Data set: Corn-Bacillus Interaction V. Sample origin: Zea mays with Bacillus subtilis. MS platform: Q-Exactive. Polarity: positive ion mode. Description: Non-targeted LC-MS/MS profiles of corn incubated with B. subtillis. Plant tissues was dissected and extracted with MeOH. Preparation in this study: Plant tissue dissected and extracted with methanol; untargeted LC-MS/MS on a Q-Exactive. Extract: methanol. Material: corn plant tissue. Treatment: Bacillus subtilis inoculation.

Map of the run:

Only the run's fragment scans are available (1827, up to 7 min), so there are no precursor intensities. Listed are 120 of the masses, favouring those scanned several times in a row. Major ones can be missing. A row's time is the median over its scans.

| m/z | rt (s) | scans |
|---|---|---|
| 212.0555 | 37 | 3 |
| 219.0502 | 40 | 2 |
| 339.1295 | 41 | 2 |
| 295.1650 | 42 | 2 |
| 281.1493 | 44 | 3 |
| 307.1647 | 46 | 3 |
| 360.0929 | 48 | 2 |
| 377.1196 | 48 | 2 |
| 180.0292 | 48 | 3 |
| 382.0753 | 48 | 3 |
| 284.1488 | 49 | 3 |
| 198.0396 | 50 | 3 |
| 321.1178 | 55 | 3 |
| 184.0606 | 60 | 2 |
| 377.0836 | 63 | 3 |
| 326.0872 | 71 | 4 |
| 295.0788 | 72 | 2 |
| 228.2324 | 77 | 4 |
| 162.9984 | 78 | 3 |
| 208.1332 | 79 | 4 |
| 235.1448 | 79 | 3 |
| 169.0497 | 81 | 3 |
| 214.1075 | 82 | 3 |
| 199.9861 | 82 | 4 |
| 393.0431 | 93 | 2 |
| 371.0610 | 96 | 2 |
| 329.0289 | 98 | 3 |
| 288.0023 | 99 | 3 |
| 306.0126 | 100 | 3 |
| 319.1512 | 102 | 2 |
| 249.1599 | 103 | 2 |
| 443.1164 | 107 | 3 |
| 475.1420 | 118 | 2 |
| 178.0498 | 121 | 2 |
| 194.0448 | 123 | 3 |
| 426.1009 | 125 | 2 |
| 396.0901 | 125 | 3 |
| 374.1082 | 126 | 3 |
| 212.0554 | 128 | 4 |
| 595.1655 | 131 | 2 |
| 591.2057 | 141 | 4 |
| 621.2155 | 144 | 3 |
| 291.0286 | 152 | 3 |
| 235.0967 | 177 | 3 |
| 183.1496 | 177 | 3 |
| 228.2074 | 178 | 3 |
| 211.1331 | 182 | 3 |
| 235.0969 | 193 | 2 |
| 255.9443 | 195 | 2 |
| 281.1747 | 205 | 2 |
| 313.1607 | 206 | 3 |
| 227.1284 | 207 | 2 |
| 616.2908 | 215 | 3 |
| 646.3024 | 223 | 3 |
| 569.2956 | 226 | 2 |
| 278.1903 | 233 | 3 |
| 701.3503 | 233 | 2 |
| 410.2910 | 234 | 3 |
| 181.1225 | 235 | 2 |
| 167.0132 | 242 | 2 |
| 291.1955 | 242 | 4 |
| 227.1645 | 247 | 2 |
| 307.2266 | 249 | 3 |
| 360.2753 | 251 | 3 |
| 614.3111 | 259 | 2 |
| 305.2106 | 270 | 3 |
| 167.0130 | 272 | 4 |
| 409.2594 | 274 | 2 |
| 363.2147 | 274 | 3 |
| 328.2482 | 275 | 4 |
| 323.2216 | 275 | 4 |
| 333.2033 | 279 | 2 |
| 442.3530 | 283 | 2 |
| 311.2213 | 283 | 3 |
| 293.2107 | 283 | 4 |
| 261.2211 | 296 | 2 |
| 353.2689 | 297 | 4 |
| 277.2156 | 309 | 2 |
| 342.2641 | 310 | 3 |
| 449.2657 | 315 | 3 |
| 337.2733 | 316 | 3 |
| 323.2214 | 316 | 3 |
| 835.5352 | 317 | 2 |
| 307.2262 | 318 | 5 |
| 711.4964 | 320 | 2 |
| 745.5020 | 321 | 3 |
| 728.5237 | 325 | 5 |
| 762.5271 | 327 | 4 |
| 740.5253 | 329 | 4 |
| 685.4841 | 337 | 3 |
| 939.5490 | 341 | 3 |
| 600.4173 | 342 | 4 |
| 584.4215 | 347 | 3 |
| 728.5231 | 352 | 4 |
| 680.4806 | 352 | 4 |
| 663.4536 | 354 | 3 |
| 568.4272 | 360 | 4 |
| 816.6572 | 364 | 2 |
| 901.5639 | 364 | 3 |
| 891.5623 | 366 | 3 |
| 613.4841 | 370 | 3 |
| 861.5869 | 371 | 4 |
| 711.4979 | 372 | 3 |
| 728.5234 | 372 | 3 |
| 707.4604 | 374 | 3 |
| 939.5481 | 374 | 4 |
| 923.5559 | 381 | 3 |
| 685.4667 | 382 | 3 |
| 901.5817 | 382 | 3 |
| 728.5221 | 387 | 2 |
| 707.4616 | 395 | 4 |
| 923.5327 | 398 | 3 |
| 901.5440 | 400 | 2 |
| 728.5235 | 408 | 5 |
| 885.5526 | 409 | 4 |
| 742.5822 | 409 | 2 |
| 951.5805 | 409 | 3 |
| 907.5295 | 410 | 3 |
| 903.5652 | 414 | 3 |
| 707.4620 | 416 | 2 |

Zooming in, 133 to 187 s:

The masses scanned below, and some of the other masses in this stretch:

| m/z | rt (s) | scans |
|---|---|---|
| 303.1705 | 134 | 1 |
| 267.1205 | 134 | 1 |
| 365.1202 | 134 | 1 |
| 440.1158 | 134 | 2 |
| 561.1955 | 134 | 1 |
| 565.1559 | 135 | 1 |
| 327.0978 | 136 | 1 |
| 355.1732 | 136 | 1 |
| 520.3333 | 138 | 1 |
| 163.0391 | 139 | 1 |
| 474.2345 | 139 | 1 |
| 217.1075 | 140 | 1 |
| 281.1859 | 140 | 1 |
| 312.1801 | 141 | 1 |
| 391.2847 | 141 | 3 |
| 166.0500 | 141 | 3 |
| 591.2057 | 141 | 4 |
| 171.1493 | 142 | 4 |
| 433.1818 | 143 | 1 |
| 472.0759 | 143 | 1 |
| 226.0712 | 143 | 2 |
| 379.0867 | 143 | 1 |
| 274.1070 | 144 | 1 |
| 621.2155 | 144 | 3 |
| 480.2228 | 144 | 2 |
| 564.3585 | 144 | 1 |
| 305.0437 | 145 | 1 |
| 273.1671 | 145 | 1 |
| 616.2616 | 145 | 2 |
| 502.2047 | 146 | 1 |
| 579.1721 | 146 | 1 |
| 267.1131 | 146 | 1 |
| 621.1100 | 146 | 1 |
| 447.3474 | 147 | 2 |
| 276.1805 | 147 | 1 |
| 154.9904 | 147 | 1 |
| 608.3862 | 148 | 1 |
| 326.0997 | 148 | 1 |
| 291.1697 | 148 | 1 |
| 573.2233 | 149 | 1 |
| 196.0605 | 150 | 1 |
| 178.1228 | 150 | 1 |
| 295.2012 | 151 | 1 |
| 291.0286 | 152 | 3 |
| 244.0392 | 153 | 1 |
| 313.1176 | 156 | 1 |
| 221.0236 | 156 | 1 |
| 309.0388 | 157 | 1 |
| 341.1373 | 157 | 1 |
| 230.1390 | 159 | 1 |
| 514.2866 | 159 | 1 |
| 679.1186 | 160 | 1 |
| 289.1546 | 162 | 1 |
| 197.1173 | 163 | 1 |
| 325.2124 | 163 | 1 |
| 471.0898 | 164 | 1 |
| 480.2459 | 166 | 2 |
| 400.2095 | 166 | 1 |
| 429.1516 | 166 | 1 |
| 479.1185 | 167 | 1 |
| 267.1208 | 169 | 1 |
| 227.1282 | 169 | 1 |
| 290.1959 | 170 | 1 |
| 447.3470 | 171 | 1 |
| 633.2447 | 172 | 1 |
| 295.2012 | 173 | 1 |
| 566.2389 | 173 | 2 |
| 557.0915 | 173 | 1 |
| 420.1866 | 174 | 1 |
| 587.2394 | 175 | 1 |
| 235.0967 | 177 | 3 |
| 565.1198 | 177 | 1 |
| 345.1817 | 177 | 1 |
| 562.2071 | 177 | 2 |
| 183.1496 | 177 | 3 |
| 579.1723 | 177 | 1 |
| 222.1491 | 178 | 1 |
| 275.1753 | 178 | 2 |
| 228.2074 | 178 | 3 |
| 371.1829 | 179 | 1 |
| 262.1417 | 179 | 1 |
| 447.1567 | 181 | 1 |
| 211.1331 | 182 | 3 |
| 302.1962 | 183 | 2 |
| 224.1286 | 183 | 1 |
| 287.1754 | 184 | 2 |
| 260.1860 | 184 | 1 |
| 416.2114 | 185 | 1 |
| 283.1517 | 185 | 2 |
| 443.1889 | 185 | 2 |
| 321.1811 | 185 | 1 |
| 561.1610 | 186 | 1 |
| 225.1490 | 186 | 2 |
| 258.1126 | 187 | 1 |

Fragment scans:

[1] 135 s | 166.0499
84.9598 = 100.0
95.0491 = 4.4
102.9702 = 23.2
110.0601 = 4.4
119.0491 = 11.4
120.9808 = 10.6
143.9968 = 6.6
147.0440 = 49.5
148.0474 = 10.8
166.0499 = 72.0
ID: Composition C8H8NO3+; not identified further. Much of the strong signal is not assigned to this ion.

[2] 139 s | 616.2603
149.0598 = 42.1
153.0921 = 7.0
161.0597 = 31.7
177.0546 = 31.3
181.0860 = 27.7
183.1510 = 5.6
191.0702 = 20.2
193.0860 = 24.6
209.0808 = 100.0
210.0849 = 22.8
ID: Tentatively COc1cc(C=CCO)cc(OC)c1OC(CO)C(O)c1cc(OC)c(OC2OC(CO)C(O)C(O)C2O)c(OC)c1 or a related isomer (C28H38O14, [M+NH4]+).
Peak assignments: 209.0808: C11H13O4+ | 193.0860: C11H13O3+ | 191.0702: C11H11O3+ | 181.0860: C10H13O3+ | 177.0546: C10H9O3+ | 161.0597: C10H9O2+ | 153.0921: C9H13O2+ | 149.0598: C9H9O2+
Structure candidates for C28H38O14 [M+NH4]+, most likely first: COc1cc(C=CCO)cc(OC)c1OC(CO)C(O)c1cc(OC)c(OC2OC(CO)C(O)C(O)C2O)c(OC)c1: 11% | COc1cc(C(O)C(COC2OC(CO)C(O)C(O)C2O)Oc2c(OC)cc(C=CCO)cc2OC)cc(OC)c1O: 9% | COc1cc(C(O)C(CO)Oc2c(OC)cc(C=CCOC3OC(CO)C(O)C(O)C3O)cc2OC)cc(OC)c1O: 4% | COc1cc(C(O)C(COC2C(O)OC(CO)C(O)C2O)Oc2c(OC)cc(C=CCO)cc2OC)cc(OC)c1O: 3% | other: 73%

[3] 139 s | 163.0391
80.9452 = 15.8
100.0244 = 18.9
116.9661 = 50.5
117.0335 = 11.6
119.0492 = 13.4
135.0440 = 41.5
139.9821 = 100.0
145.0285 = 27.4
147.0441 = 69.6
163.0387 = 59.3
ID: Tentative composition C9H7O3+.

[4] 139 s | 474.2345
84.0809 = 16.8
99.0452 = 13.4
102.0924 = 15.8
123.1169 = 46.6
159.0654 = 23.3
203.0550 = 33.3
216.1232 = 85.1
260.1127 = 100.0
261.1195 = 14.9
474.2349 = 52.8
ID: Tentative composition C22H36NO10+.
Peak assignments: 474.2349: C22H36NO10+ precursor | 260.1127: C11H18NO6+ | 216.1232: C10H18NO4+ | 203.0550: C8H11O6+ | 159.0654: C7H11O4+ | 123.1169: C9H15+ | 102.0924: C5H12NO+ | 84.0809: C5H10N+

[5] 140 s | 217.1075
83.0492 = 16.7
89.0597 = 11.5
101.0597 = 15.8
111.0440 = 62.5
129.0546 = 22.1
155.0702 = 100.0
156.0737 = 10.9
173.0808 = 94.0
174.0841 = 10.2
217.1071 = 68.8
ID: Tentatively Lactone G (AA-DEG), O=C1CCCCC(=O)OCCOCCO1 (C10H16O5, [M+H]+).
Peak assignments: 217.1071: C10H17O5+ precursor | 173.0808: C8H13O4+ | 155.0702: C8H11O3+ | 129.0546: C6H9O3+ | 111.0440: C6H7O2+ | 101.0597: C5H9O2+ | 89.0597: C4H9O2+ | 83.0492: C5H7O+
Structure candidates for C10H16O5 [M+H]+, most likely first: Lactone G (AA-DEG), O=C1CCCCC(=O)OCCOCCO1: 63% | other: 37%

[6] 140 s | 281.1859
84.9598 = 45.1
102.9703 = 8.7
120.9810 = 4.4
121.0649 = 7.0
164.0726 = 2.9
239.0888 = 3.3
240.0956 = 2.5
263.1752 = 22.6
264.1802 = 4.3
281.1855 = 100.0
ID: Tentative composition C15H25N2O3+.

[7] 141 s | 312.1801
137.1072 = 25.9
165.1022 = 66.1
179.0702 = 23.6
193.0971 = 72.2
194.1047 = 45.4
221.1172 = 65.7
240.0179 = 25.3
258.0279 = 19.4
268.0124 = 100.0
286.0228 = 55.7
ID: Mass differences fit C3H9NO2 to 221.1172. By mass alone: 137.1072 C8H13N2+.

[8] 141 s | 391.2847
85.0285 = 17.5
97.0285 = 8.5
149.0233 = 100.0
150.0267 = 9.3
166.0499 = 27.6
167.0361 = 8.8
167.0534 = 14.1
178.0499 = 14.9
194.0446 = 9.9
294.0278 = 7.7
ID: Tentatively Dioctyl Phthalate, CCCCCCCCOC(=O)c1ccccc1C(=O)OCCCCCCCC or a related isomer (C24H38O4, [M+H]+). Class: Benzene and substituted derivatives.
Peak assignments: 149.0233: C8H5O3+ | 97.0285: C5H5O2+ | 85.0285: C4H5O2+

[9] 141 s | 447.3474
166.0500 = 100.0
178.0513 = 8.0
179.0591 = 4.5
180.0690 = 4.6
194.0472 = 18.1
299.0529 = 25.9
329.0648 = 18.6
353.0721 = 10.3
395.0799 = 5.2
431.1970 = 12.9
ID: Tentative composition C28H47O4+. Much of the strong signal is not assigned to this ion.

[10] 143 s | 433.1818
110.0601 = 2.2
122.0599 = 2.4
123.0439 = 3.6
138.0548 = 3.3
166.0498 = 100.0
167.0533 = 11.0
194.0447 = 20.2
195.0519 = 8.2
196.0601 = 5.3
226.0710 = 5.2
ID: C18H29N2O10+; most likely C18H25NO10 as [M+NH4]+. No structure assigned. A better scan would help confirm this.
Peak assignments: 226.0710: C10H12NO5+ | 196.0601: C9H10NO4+ | 194.0447: C9H8NO4+ | 166.0498: C8H8NO3+

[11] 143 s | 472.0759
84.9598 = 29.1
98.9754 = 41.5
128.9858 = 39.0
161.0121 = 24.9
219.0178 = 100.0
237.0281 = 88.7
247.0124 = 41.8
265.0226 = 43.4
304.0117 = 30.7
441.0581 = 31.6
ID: Reads as metal adduct ion.

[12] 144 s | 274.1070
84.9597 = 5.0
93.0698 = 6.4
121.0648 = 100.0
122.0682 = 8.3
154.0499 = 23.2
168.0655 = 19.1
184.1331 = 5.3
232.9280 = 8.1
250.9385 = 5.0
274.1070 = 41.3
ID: Tentative composition C15H16NO4+.
Peak assignments: 274.1070: C15H16NO4+ precursor | 168.0655: C8H10NO3+ | 154.0499: C7H8NO3+ | 121.0648: C8H9O+ | 93.0698: C7H9+

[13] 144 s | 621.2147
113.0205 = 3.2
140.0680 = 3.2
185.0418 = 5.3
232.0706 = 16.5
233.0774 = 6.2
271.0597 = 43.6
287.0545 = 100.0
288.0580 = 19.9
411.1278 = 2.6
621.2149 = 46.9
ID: Comes out with scan 2, and the two masses fit one molecule, C28H38O14, as [M+NH4]+ there and [M+Na]+ here. Without that clue: Tentatively COc1cc(C(O)C(COC2OC(CO)C(O)C(O)C2O)Oc2c(OC)cc(C=CCO)cc2OC)cc(OC)c1O or a related isomer (C28H38O14, [M+Na]+).
Peak assignments: 621.2149: C28H38NaO14+ precursor | 271.0597: C15H11O5+ | 233.0774: C11H14NaO4+ | 232.0706: C11H13NaO4+• | 185.0418: C6H10NaO5+
Structure candidates for C28H38O14 [M+Na]+, most likely first: COc1cc(C(O)C(COC2OC(CO)C(O)C(O)C2O)Oc2c(OC)cc(C=CCO)cc2OC)cc(OC)c1O: 17% | COc1cc(C(OC2OC(CO)C(O)C(O)C2O)C(CO)Oc2c(OC)cc(C=CCO)cc2OC)cc(OC)c1O: 5% | COc1cc(C(O)C(COC2C(O)OC(CO)C(O)C2O)Oc2c(OC)cc(C=CCO)cc2OC)cc(OC)c1O: 4% | other: 74%

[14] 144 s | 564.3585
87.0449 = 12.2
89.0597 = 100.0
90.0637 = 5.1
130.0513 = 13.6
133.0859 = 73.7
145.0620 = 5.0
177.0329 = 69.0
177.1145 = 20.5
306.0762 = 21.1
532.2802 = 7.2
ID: Composition C24H54NO13+; not identified further. Class: Organooxygen compounds.
Peak assignments: 177.1145: C11H15NO+• | 133.0859: C6H13O3+ | 89.0597: C4H9O2+ | 87.0449: C4H7O2+

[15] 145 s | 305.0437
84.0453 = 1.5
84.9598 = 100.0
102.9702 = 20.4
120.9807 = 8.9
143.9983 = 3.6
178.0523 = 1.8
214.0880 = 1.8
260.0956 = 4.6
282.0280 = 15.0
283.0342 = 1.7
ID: Reads as inorganic or metal-containing ion.

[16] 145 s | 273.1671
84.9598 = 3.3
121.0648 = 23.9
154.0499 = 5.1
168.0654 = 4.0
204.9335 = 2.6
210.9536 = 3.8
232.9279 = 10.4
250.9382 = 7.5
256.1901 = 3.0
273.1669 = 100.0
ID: Composition C12H26NaO5+; not identified further. This ion alone may not settle the call.

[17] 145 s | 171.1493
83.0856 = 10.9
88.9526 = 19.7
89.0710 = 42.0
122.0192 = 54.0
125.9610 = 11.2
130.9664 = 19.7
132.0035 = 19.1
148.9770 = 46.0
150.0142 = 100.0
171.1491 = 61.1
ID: Tentative composition C9H19N2O+. This ion alone may not settle the call. Much of the strong signal is not assigned to this ion.

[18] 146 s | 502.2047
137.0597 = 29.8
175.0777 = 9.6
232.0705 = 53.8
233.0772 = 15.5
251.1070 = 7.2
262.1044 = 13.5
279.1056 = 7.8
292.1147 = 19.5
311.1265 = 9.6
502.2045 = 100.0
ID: C24H33NNaO9+; most likely C24H33NO9 as [M+Na]+. No structure assigned.
Peak assignments: 502.2045: C24H33NNaO9+ precursor | 292.1147: C13H19NNaO5+ | 262.1044: C12H17NNaO4+ | 251.1070: C17H15O2+ | 233.0772: C11H14NaO4+ | 232.0705: C11H13NaO4+• | 137.0597: C8H9O2+
Structure candidates for C24H33NO9 [M+Na]+, most likely first: COc1cc(C(NCCO)C(CO)Oc2c(OC)cc(C=CCO)cc2OC)cc(OC)c1O (in silico): 20% | other: 80%

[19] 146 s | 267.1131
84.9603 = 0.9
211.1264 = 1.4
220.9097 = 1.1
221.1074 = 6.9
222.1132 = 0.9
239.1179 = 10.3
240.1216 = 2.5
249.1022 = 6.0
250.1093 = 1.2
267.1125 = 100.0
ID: C16H15N2O2+; most likely C16H14N2O2 as [M+H]+. No structure assigned.
Peak assignments: 267.1125: C16H15N2O2+ precursor | 250.1093: C16H14N2O+• | 249.1022: C16H13N2O+ | 239.1179: C15H15N2O+ | 221.1074: C15H13N2+

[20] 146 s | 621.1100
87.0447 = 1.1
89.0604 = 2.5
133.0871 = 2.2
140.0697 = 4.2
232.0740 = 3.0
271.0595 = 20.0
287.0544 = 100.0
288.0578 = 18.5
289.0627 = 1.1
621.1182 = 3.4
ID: C27H25O17+; most likely C27H25O17 as [M]+. No structure assigned.
Peak assignments: 287.0544: C15H11O6+ | 271.0595: C15H11O5+
Structure candidates for C27H25O17 [M]+, most likely first: Cyanidin 3-(3'',6''-dimalonylglucoside), O=C(O)CC(=O)OCC1OC(Oc2cc3c(O)cc(O)cc3[o+]c2-c2ccc(O)c(O)c2)C(O)C(OC(=O)CC(=O)O)C1O: 9% | O=C(O)CC(=O)OC1OC(CO)C(Oc2cc3c(O)cc(O)cc3[o+]c2-c2ccc(O)c(O)c2)C(O)C1OC(=O)CC(=O)O: 7% | other: 84%

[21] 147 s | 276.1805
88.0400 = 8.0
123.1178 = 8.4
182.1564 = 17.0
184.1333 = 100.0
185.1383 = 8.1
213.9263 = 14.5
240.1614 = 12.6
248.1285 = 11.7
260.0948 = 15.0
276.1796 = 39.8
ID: C13H26NO5+; most likely C13H25NO5 as [M+H]+. No structure assigned. A better scan would help confirm this.
Peak assignments: 276.1796: C13H26NO5+ precursor | 184.1333: C10H18NO2+ | 123.1178: C9H15+ | 88.0400: C3H6NO2+

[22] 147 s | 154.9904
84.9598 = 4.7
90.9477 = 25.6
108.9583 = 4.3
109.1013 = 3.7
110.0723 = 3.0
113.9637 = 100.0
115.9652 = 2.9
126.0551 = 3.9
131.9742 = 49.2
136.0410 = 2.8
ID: Reads as inorganic or metal-containing ion.

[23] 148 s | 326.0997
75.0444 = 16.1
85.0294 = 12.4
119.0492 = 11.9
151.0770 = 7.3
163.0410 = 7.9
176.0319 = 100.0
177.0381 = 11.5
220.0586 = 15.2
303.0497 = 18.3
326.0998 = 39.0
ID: Tentative composition C16H17NNaO5+.
Peak assignments: 326.0998: C16H17NNaO5+ precursor | 220.0586: C9H11NNaO4+ | 176.0319: C7H7NNaO3+ | 119.0492: C8H7O+ | 85.0294: C4H5O2+ | 75.0444: C3H7O2+

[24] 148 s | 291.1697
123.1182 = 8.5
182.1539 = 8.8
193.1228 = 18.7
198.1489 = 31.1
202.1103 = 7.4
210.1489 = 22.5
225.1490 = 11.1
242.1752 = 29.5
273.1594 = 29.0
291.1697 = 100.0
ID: C16H23N2O3+; most likely C16H22N2O3 as [M+H]+. No structure assigned. A better scan would help confirm this.
Peak assignments: 291.1697: C16H23N2O3+ precursor | 273.1594: C16H21N2O2+ | 225.1490: C13H21O3+ | 210.1489: C12H20NO2+ | 202.1103: C12H14N2O+• | 198.1489: C11H20NO2+ | 193.1228: C12H17O2+ | 182.1539: C11H20NO+
Structure candidates for C16H22N2O3 [M+H]+, most likely first: CC(=O)NCCCCCNC(=O)C=Cc1ccc(O)cc1 (in silico): 15% | other: 85%

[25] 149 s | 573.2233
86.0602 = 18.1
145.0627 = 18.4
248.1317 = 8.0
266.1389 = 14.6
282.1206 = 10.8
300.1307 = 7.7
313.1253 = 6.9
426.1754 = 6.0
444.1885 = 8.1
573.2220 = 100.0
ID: By mass alone: 86.0602 C4H8NO+.

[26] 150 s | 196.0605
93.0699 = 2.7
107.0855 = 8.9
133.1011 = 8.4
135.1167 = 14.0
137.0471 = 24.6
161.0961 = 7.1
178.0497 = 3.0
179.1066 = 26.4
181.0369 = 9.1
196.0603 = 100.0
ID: C9H10NO4+; most likely C9H9NO4 as [M+H]+. No structure assigned.

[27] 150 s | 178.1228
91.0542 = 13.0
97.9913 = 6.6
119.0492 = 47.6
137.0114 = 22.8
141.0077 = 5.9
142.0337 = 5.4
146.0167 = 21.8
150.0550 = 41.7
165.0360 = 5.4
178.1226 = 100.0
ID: Tentative composition C11H16NO+.

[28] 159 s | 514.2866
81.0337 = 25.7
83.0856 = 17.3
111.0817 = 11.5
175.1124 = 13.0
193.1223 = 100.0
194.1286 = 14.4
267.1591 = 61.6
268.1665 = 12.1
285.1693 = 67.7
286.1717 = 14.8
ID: C22H44NO12+; most likely C22H40O12 as [M+NH4]+. No structure assigned.
Peak assignments: 268.1665: C15H24O4+• | 267.1591: C15H23O4+ | 193.1223: C12H17O2+ | 175.1124: C12H15O+ | 83.0856: C6H11+ | 81.0337: C5H5O+

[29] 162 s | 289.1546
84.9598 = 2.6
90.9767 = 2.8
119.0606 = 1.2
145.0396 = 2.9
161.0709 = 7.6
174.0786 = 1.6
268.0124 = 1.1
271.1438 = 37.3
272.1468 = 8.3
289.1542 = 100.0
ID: C16H21N2O3+; most likely C16H20N2O3 as [M+H]+. No structure assigned.
Peak assignments: 289.1542: C16H21N2O3+ precursor | 271.1438: C16H19N2O2+ | 161.0709: C9H9N2O+ | 145.0396: C8H5N2O+

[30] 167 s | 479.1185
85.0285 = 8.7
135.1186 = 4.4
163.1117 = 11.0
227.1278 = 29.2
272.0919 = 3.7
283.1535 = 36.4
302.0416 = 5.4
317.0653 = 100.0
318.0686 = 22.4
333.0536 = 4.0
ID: Composition C22H23O12+; not identified further. Class: Flavonoids.
Peak assignments: 317.0653: C16H13O7+ | 163.1117: C11H15O+ | 85.0285: C4H5O2+

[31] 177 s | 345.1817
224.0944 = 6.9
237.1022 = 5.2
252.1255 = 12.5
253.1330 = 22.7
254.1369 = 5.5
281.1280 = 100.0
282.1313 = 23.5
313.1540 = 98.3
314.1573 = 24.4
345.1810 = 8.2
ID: C19H25N2O4+; most likely C19H24N2O4 as [M+H]+. No structure assigned.
Peak assignments: 345.1810: C19H25N2O4+ precursor | 313.1540: C18H21N2O3+ | 281.1280: C17H17N2O2+ | 253.1330: C16H17N2O+ | 252.1255: C16H16N2O+•

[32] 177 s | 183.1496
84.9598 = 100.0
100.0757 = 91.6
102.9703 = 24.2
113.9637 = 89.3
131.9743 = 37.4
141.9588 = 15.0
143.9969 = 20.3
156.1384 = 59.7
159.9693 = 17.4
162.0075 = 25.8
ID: Composition C10H19N2O+; not identified further. A better scan would help confirm this. Much of the strong signal is not assigned to this ion.

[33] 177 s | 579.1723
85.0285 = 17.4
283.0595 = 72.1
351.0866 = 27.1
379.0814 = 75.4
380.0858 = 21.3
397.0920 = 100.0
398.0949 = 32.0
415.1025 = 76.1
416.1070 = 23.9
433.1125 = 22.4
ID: Likely isovitexin 2''-O-rhamnoside, CC1OC(OC2C(c3c(O)cc4oc(-c5ccc(O)cc5)cc(=O)c4c3O)OC(CO)C(O)C2O)C(O)C(O)C1O or a close isomer (C27H30O14, [M+H]+).
Peak assignments: 433.1125: C21H21O10+ | 415.1025: C21H19O9+ | 397.0920: C21H17O8+ | 351.0866: C20H15O6+ | 283.0595: C16H11O5+ | 85.0285: C4H5O2+

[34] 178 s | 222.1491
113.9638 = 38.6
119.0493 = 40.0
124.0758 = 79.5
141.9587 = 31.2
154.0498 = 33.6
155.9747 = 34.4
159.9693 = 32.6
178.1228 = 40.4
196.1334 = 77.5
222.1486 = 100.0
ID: Tentative composition C13H20NO2+. This ion alone may not settle the call.

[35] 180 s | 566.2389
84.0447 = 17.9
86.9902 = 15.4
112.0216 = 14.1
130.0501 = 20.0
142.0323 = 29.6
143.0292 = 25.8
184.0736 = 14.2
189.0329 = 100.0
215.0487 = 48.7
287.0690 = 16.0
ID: Tentative composition C23H40N3O11S+.
Peak assignments: 142.0323: C6H8NOS+ | 130.0501: C5H8NO3+ | 112.0216: C5H6NS+ | 86.9902: C3H3OS+ | 84.0447: C4H6NO+

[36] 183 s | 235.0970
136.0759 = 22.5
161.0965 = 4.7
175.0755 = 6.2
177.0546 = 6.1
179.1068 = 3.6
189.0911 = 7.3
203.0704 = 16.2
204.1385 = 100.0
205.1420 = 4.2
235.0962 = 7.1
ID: C13H15O4+; most likely C13H14O4 as [M+H]+. No structure assigned. Much of the strong signal is not assigned to this ion.

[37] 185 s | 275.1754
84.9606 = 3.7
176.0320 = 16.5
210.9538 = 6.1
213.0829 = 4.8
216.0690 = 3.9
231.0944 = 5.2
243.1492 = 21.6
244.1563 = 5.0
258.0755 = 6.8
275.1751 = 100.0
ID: Tentative composition C16H23N2O2+. This ion alone may not settle the call.

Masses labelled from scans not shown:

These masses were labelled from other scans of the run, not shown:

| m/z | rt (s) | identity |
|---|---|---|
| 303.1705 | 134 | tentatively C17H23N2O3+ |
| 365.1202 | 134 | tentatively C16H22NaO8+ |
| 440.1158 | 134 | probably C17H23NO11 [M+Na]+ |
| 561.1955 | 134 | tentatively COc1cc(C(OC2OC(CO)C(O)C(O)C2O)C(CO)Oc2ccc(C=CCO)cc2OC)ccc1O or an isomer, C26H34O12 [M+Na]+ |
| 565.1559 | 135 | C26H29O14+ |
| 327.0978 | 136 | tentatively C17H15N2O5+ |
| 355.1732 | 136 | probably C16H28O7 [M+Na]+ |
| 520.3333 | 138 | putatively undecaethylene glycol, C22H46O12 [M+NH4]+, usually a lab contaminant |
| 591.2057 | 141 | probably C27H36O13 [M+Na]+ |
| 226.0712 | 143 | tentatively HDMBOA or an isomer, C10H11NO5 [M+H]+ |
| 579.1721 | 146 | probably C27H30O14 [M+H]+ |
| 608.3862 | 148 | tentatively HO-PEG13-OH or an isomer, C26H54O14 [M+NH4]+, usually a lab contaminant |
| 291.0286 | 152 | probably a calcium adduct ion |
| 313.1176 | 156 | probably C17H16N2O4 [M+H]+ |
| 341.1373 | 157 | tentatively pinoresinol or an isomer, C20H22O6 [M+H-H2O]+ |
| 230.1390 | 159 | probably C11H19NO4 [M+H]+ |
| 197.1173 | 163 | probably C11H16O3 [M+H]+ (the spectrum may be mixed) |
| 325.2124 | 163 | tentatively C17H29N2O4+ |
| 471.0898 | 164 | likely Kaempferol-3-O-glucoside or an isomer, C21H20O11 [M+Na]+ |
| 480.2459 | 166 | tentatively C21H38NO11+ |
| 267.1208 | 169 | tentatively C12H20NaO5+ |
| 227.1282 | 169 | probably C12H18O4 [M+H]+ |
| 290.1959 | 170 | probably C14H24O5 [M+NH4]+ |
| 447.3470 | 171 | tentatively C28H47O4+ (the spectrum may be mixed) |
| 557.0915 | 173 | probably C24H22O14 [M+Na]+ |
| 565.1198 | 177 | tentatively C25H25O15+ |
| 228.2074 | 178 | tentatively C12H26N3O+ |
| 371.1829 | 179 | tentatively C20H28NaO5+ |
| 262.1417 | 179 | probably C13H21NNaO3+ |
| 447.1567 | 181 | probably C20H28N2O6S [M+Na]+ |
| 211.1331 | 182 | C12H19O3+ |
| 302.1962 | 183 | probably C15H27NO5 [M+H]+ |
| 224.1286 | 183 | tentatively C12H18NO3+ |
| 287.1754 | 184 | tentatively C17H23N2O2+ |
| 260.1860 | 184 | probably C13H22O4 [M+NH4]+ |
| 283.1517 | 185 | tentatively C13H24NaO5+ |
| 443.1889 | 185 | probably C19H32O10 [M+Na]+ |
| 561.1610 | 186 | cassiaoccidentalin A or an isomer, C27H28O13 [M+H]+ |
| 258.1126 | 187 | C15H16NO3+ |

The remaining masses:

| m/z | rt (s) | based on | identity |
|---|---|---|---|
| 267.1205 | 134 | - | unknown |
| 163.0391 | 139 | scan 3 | tentatively C9H7O3+ |
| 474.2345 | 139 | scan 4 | tentatively C22H36NO10+ |
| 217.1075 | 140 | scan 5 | tentatively Lactone G (AA-DEG), C10H16O5 [M+H]+, usually a lab contaminant |
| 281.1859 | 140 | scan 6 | tentatively C15H25N2O3+ |
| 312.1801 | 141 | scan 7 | unknown |
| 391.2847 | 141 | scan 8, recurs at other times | tentatively Dioctyl Phthalate or an isomer, C24H38O4 [M+H]+, usually a lab contaminant (perhaps background, or a peak's tail) |
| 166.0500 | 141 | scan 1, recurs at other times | probably C8H8NO3+ (the spectrum may be mixed) (perhaps background, or a peak's tail) |
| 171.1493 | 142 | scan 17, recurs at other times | tentatively C9H19N2O+ (the spectrum may be mixed) (perhaps background, or a peak's tail) |
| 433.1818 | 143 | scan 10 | probably C18H25NO10 [M+NH4]+ |
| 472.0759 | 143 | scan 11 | probably a metal adduct ion |
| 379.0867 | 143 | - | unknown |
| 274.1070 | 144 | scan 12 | tentatively C15H16NO4+ |
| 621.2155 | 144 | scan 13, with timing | tentatively COc1cc(C(O)C(COC2OC(CO)C(O)C(O)C2O)Oc2c(OC)cc(C=CCO)cc2OC)cc(OC)c1O or an isomer, C28H38O14 [M+Na]+, though it may just be [M+Na]+ of the molecule that gives 616.2616 (C28H38O14) |
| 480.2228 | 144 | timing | probably [M+H]+ of the molecule that gives 502.2047 (C24H33NO9) |
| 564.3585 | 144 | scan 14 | C24H54NO13+ |
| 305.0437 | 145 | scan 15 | probably an inorganic or metal-containing ion |
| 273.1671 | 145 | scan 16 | probably C12H26NaO5+ |
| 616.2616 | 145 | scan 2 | tentatively COc1cc(C=CCO)cc(OC)c1OC(CO)C(O)c1cc(OC)c(OC2OC(CO)C(O)C(O)C2O)c(OC)c1 or an isomer, C28H38O14 [M+NH4]+ |
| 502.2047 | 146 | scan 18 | probably C24H33NO9 [M+Na]+ |
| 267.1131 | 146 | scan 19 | probably C16H14N2O2 [M+H]+ |
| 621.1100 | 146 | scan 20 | probably C27H25O17 [M]+ |
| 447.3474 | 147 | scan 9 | tentatively C28H47O4+ (the spectrum may be mixed) |
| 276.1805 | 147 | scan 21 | probably C13H25NO5 [M+H]+ |
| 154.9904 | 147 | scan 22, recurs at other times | probably an inorganic or metal-containing ion (perhaps background, or a peak's tail) |
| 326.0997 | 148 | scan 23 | tentatively C16H17NNaO5+ |
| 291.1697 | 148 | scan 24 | probably C16H22N2O3 [M+H]+ |
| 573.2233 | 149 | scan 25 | unknown |
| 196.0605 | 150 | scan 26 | probably C9H9NO4 [M+H]+ |
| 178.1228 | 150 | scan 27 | tentatively C11H16NO+ |
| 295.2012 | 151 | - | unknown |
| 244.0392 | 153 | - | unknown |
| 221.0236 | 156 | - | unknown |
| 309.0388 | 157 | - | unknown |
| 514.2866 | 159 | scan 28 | probably C22H40O12 [M+NH4]+ |
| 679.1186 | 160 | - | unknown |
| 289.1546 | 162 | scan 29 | probably C16H20N2O3 [M+H]+ |
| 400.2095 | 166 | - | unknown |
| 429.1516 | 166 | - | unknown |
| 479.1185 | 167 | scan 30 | C22H23O12+ |
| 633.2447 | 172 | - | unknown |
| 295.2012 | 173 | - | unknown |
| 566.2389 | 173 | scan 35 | tentatively C23H40N3O11S+ |
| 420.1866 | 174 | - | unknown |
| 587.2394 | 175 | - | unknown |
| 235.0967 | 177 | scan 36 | probably C13H14O4 [M+H]+ (the spectrum may be mixed) |
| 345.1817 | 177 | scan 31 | probably C19H24N2O4 [M+H]+ |
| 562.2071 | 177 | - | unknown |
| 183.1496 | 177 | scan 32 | probably C10H19N2O+ (the spectrum may be mixed) |
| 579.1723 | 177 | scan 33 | likely isovitexin 2''-O-rhamnoside or an isomer, C27H30O14 [M+H]+ |
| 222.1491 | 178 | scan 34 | tentatively C13H20NO2+ |
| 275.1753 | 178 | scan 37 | tentatively C16H23N2O2+ |
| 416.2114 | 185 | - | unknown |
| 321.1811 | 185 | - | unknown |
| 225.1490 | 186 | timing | probably [M+H-H2O]+ of the molecule that gives 260.1860 (C13H22O4) |

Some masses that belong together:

- At 146 s, 2 masses probably come from one molecule, C24H33NO9: 502.2047 [M+Na]+ and 480.2228 [M+H]+.
- At 184 s, 2 masses probably come from one molecule, C13H22O4: 260.1860 [M+NH4]+ and 225.1490 [M+H-H2O]+.